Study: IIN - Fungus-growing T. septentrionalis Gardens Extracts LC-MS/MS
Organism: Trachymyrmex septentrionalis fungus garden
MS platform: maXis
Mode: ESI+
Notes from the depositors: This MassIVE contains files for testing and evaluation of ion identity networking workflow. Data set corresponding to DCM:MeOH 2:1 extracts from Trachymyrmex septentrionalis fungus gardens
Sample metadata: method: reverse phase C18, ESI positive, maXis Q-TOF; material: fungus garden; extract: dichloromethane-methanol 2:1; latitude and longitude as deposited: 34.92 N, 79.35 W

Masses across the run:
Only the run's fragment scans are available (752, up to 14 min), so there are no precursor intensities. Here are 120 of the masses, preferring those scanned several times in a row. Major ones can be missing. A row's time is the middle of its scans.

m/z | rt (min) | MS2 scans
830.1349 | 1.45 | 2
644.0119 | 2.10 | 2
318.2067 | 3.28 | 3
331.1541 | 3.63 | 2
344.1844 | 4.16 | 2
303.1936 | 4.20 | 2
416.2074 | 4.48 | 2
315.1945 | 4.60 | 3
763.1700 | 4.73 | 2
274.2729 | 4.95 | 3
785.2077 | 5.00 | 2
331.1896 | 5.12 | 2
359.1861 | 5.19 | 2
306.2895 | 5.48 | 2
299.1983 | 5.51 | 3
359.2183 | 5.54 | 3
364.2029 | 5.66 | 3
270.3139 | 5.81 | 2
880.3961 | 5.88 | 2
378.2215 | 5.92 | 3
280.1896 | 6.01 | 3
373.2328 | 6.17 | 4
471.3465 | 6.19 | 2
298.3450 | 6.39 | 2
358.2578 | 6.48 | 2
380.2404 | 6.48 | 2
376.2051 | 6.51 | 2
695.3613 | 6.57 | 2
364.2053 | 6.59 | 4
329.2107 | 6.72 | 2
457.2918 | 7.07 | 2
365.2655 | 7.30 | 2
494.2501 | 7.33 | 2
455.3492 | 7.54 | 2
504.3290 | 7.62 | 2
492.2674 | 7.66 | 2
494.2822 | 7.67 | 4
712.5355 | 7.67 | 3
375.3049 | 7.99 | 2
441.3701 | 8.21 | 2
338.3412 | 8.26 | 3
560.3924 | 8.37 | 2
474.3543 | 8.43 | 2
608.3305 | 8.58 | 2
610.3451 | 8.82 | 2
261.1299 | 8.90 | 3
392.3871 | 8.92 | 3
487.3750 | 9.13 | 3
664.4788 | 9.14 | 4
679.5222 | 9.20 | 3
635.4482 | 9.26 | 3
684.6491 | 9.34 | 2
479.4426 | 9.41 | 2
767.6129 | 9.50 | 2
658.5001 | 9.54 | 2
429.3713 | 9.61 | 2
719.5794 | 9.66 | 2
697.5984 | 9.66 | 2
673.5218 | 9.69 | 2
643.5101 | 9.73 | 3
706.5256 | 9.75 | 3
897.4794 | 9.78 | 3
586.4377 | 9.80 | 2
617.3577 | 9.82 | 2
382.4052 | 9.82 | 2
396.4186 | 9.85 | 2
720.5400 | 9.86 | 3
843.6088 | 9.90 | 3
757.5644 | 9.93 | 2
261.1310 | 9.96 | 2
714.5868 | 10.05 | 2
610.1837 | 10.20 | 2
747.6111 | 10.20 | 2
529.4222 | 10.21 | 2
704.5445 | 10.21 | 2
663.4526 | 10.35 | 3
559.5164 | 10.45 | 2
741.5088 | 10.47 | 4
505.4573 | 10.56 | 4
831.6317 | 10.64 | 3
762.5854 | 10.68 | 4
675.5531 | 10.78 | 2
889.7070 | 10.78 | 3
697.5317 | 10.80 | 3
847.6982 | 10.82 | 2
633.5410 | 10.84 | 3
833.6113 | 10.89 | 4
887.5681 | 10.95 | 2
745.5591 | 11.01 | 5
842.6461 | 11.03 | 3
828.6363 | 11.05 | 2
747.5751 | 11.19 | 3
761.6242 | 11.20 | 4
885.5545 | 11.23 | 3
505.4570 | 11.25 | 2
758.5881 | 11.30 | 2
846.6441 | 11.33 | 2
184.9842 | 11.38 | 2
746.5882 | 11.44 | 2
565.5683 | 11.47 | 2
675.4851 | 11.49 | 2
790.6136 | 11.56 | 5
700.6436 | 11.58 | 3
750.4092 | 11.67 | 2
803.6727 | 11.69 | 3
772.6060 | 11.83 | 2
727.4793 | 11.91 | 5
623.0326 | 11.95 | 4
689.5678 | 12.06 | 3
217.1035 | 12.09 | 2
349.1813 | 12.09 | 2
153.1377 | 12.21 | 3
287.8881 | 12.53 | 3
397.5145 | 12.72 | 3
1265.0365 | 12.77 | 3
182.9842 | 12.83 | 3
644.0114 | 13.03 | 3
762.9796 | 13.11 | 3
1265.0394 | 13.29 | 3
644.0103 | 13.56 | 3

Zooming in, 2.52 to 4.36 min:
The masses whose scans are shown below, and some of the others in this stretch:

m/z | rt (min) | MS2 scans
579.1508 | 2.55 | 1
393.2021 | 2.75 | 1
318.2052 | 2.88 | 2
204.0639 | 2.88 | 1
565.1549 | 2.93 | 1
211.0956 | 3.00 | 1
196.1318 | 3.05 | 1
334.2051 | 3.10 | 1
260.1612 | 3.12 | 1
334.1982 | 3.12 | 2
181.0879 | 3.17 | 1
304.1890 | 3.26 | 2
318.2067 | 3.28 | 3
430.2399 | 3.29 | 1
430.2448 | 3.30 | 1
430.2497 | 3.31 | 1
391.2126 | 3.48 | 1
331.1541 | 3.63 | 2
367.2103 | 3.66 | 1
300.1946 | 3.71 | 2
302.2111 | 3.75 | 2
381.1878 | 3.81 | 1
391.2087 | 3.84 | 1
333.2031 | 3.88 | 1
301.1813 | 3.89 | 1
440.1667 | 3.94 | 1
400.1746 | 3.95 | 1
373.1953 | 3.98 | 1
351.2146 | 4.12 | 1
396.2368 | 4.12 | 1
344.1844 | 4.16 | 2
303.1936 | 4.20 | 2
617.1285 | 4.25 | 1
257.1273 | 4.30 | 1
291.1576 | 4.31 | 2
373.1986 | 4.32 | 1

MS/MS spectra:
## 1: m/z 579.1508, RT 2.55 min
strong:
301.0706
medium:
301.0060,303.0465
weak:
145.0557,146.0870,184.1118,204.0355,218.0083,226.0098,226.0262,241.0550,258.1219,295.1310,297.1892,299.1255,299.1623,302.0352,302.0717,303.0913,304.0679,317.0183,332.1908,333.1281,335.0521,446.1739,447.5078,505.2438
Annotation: Assigned ions: 335.0521 C19H11O6+, 301.0706 C16H13O6+, 299.1255 C18H19O4+, 241.0550 C7H13O9+. Tentative composition C30H27O12+.

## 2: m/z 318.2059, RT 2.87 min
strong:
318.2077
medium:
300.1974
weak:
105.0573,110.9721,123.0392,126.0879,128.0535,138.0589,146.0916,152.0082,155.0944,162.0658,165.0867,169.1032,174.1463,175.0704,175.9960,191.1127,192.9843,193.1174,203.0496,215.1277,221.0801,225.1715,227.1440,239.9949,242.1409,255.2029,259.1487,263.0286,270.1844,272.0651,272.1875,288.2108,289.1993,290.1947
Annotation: Losses from the precursor: H2O to 300.1974, C3H9NO2 to 227.1440. Tentative composition C19H28NO3+.

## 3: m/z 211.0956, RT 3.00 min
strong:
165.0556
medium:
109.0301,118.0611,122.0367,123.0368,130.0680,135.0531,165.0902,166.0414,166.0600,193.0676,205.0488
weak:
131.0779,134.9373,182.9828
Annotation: Losses from the precursor: CH2O2 to 165.0902. Tentative composition C11H15O4+.
Structure candidates for C11H14O4 [M+H]+, most likely first: Ethyl 2,4-dihydroxy-3,6-dimethylbenzoate, CCOC(=O)c1c(C)cc(O)c(C)c1O 11% | something else 89%

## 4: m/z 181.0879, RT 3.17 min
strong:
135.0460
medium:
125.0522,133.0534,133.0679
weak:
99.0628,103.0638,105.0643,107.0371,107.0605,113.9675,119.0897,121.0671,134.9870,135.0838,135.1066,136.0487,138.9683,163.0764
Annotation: Losses from the precursor: C2H6O to 135.0460. Candidate ion formulas, none certain: C7H17O3S+, score 0.10.

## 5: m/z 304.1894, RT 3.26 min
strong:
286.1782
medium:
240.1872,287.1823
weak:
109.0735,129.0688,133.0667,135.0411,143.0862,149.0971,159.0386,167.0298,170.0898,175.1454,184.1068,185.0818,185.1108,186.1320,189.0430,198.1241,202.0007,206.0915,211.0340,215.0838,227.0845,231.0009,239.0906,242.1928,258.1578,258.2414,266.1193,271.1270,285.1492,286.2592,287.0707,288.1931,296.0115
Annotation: Losses from the precursor: H2O to 286.1782. Candidate ion formulas, none certain: C18H26NO3+, score 0.93. The first would be C18H25NO3 as [M+H]+. If C18H26NO3+: peaks explained: 286.1782 C18H24NO2+, 149.0971 C10H13O+, 143.0862 C11H11+, 129.0688 C10H9+.

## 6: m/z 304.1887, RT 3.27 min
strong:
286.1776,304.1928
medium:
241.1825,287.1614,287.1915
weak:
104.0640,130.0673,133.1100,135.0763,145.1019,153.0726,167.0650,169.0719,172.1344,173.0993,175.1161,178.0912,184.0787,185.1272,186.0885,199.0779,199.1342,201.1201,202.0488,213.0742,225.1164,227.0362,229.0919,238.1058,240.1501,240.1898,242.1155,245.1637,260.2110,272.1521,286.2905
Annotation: Losses from the precursor: NH3 to 287.1614, H2O to 286.1776. Tentative composition C18H26NO3+. The call may need more than this one scan.

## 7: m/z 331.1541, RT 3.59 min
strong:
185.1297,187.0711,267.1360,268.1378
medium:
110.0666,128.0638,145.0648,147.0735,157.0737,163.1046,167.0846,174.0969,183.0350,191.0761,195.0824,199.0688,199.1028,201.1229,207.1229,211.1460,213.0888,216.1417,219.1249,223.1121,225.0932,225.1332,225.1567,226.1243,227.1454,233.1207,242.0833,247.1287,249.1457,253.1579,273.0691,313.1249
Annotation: Ion C19H23O5+, likely [M+H]+ of C19H22O5; structure open. Much of the strong signal is not assigned to this ion.

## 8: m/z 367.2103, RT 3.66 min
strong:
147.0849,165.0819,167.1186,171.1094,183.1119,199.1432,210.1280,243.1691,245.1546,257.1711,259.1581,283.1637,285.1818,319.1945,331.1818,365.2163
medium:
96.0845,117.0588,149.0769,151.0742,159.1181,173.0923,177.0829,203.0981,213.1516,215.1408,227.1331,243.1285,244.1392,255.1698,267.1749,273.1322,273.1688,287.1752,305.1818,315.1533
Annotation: Tentative composition C20H31O6+. The call may need more than this one scan. Much of the strong signal is not assigned to this ion.

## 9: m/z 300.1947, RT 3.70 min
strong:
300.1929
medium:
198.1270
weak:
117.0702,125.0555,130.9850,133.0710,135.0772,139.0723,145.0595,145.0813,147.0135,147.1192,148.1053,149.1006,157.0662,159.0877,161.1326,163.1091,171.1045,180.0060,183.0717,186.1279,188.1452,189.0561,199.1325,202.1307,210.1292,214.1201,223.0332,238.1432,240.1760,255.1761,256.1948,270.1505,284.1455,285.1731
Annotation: By mass alone: 161.1326 C12H17+, 117.0702 C9H9+.

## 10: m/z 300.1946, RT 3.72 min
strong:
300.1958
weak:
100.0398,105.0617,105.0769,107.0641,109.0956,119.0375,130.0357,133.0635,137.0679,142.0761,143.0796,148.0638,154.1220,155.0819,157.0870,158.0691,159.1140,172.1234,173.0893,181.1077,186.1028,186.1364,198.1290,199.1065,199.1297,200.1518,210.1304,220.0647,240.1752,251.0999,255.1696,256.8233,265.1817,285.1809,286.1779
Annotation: Losses from the precursor: C2H4O2 to 240.1752. By mass alone: 100.0398 C4H6NO2+. Candidate ion formulas, none certain: C19H26NO2+, score 0.36.

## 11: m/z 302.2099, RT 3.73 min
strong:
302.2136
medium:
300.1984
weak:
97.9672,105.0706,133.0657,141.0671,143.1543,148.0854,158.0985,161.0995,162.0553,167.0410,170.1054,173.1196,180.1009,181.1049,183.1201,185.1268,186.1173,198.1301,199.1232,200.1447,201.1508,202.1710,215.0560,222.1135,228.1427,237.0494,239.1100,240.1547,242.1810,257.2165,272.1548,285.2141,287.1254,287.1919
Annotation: By mass alone: 143.1543 C8H19N2+, 105.0706 C8H9+.

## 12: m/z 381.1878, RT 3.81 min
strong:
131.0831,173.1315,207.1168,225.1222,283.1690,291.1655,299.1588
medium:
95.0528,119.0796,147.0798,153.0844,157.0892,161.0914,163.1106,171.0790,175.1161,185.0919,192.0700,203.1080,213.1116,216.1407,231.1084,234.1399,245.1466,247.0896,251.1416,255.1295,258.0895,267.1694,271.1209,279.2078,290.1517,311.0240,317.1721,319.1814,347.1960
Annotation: Losses from the precursor: CH2O2 + H2O to 317.1721. By mass alone: 161.0914 C6H13N2O3+.

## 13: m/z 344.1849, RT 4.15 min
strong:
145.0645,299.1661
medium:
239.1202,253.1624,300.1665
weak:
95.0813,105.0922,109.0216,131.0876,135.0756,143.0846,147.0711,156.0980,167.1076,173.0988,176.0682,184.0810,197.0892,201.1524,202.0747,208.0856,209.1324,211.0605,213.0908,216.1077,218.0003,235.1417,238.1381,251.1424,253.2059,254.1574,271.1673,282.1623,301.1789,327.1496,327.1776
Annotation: Tentative composition C20H26NO4+.

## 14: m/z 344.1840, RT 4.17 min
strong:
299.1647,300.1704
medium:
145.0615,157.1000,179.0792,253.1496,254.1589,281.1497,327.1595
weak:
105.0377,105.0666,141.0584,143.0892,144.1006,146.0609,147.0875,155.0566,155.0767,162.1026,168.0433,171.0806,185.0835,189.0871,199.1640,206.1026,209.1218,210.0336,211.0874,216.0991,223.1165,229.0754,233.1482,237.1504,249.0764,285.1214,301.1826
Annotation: Losses from the precursor: NH3 to 327.1595, CH3NO to 299.1647. Assigned ions: 327.1595 C20H23O4+, 299.1647 C19H23O3+, 157.1000 C12H13+, 144.1006 C7H14NO2+. Tentative composition C20H26NO4+.

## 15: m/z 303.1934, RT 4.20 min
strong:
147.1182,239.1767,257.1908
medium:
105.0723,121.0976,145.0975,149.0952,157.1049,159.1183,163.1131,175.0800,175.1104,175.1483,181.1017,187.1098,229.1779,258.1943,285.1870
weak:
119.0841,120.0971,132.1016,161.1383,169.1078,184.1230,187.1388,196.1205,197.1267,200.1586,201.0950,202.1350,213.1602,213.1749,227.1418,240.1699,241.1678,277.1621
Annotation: Losses from the precursor: CH2O2 + H2O to 239.1767. Tentative composition C19H27O3+. This scan alone may not settle the call.

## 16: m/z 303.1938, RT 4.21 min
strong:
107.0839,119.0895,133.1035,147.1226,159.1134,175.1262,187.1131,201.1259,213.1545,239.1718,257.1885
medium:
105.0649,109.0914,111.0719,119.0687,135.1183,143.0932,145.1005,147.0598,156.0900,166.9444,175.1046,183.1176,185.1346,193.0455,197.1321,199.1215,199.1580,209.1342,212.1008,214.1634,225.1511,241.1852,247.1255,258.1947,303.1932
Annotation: Losses from the precursor: CH2O2 to 257.1885. Tentative composition C19H27O3+. Much of the strong signal is not assigned to this ion.

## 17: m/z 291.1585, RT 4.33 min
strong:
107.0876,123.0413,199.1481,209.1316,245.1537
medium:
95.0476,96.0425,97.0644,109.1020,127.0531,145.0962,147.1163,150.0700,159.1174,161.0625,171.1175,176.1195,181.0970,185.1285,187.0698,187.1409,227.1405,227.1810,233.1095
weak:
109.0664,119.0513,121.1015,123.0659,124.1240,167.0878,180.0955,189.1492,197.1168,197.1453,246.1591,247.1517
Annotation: Losses from the precursor: CH2O2 to 245.1537, C5H8O4 to 159.1174. Ion C17H23O4+, likely [M+H]+ of C17H22O4; structure open. Much of the strong signal is not assigned to this ion.

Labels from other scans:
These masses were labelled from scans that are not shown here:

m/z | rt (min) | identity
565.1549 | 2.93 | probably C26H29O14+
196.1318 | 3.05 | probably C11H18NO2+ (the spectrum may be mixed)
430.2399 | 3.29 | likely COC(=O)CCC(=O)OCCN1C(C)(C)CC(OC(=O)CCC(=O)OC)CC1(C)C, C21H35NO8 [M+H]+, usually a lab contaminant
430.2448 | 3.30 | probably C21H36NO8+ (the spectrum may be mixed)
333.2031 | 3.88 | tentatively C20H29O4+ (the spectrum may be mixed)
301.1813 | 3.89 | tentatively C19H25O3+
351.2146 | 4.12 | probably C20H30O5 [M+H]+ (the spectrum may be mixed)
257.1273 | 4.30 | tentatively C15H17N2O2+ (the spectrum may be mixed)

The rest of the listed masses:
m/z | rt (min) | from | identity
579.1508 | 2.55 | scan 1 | tentatively C30H27O12+
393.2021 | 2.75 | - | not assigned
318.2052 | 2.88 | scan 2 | tentatively C19H28NO3+
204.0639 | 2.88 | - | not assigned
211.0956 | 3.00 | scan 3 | tentatively C11H15O4+
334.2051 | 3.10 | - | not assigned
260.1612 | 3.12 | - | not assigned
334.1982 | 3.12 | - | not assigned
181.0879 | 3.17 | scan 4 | not assigned
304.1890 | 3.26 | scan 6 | tentatively C18H26NO3+
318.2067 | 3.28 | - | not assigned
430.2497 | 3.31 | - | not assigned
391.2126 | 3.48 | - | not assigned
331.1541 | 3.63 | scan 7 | probably C19H22O5 [M+H]+ (the spectrum may be mixed)
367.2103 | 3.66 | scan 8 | tentatively C20H31O6+ (the spectrum may be mixed)
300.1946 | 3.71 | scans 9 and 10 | not assigned
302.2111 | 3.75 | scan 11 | not assigned
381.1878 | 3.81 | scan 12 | not assigned
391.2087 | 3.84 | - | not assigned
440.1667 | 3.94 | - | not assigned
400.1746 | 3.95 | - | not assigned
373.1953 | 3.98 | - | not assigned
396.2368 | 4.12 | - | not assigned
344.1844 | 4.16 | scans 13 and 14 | tentatively C20H26NO4+
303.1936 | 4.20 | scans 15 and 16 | tentatively C19H27O3+
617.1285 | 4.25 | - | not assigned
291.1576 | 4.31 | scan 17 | probably C17H22O4 [M+H]+ (the spectrum may be mixed)
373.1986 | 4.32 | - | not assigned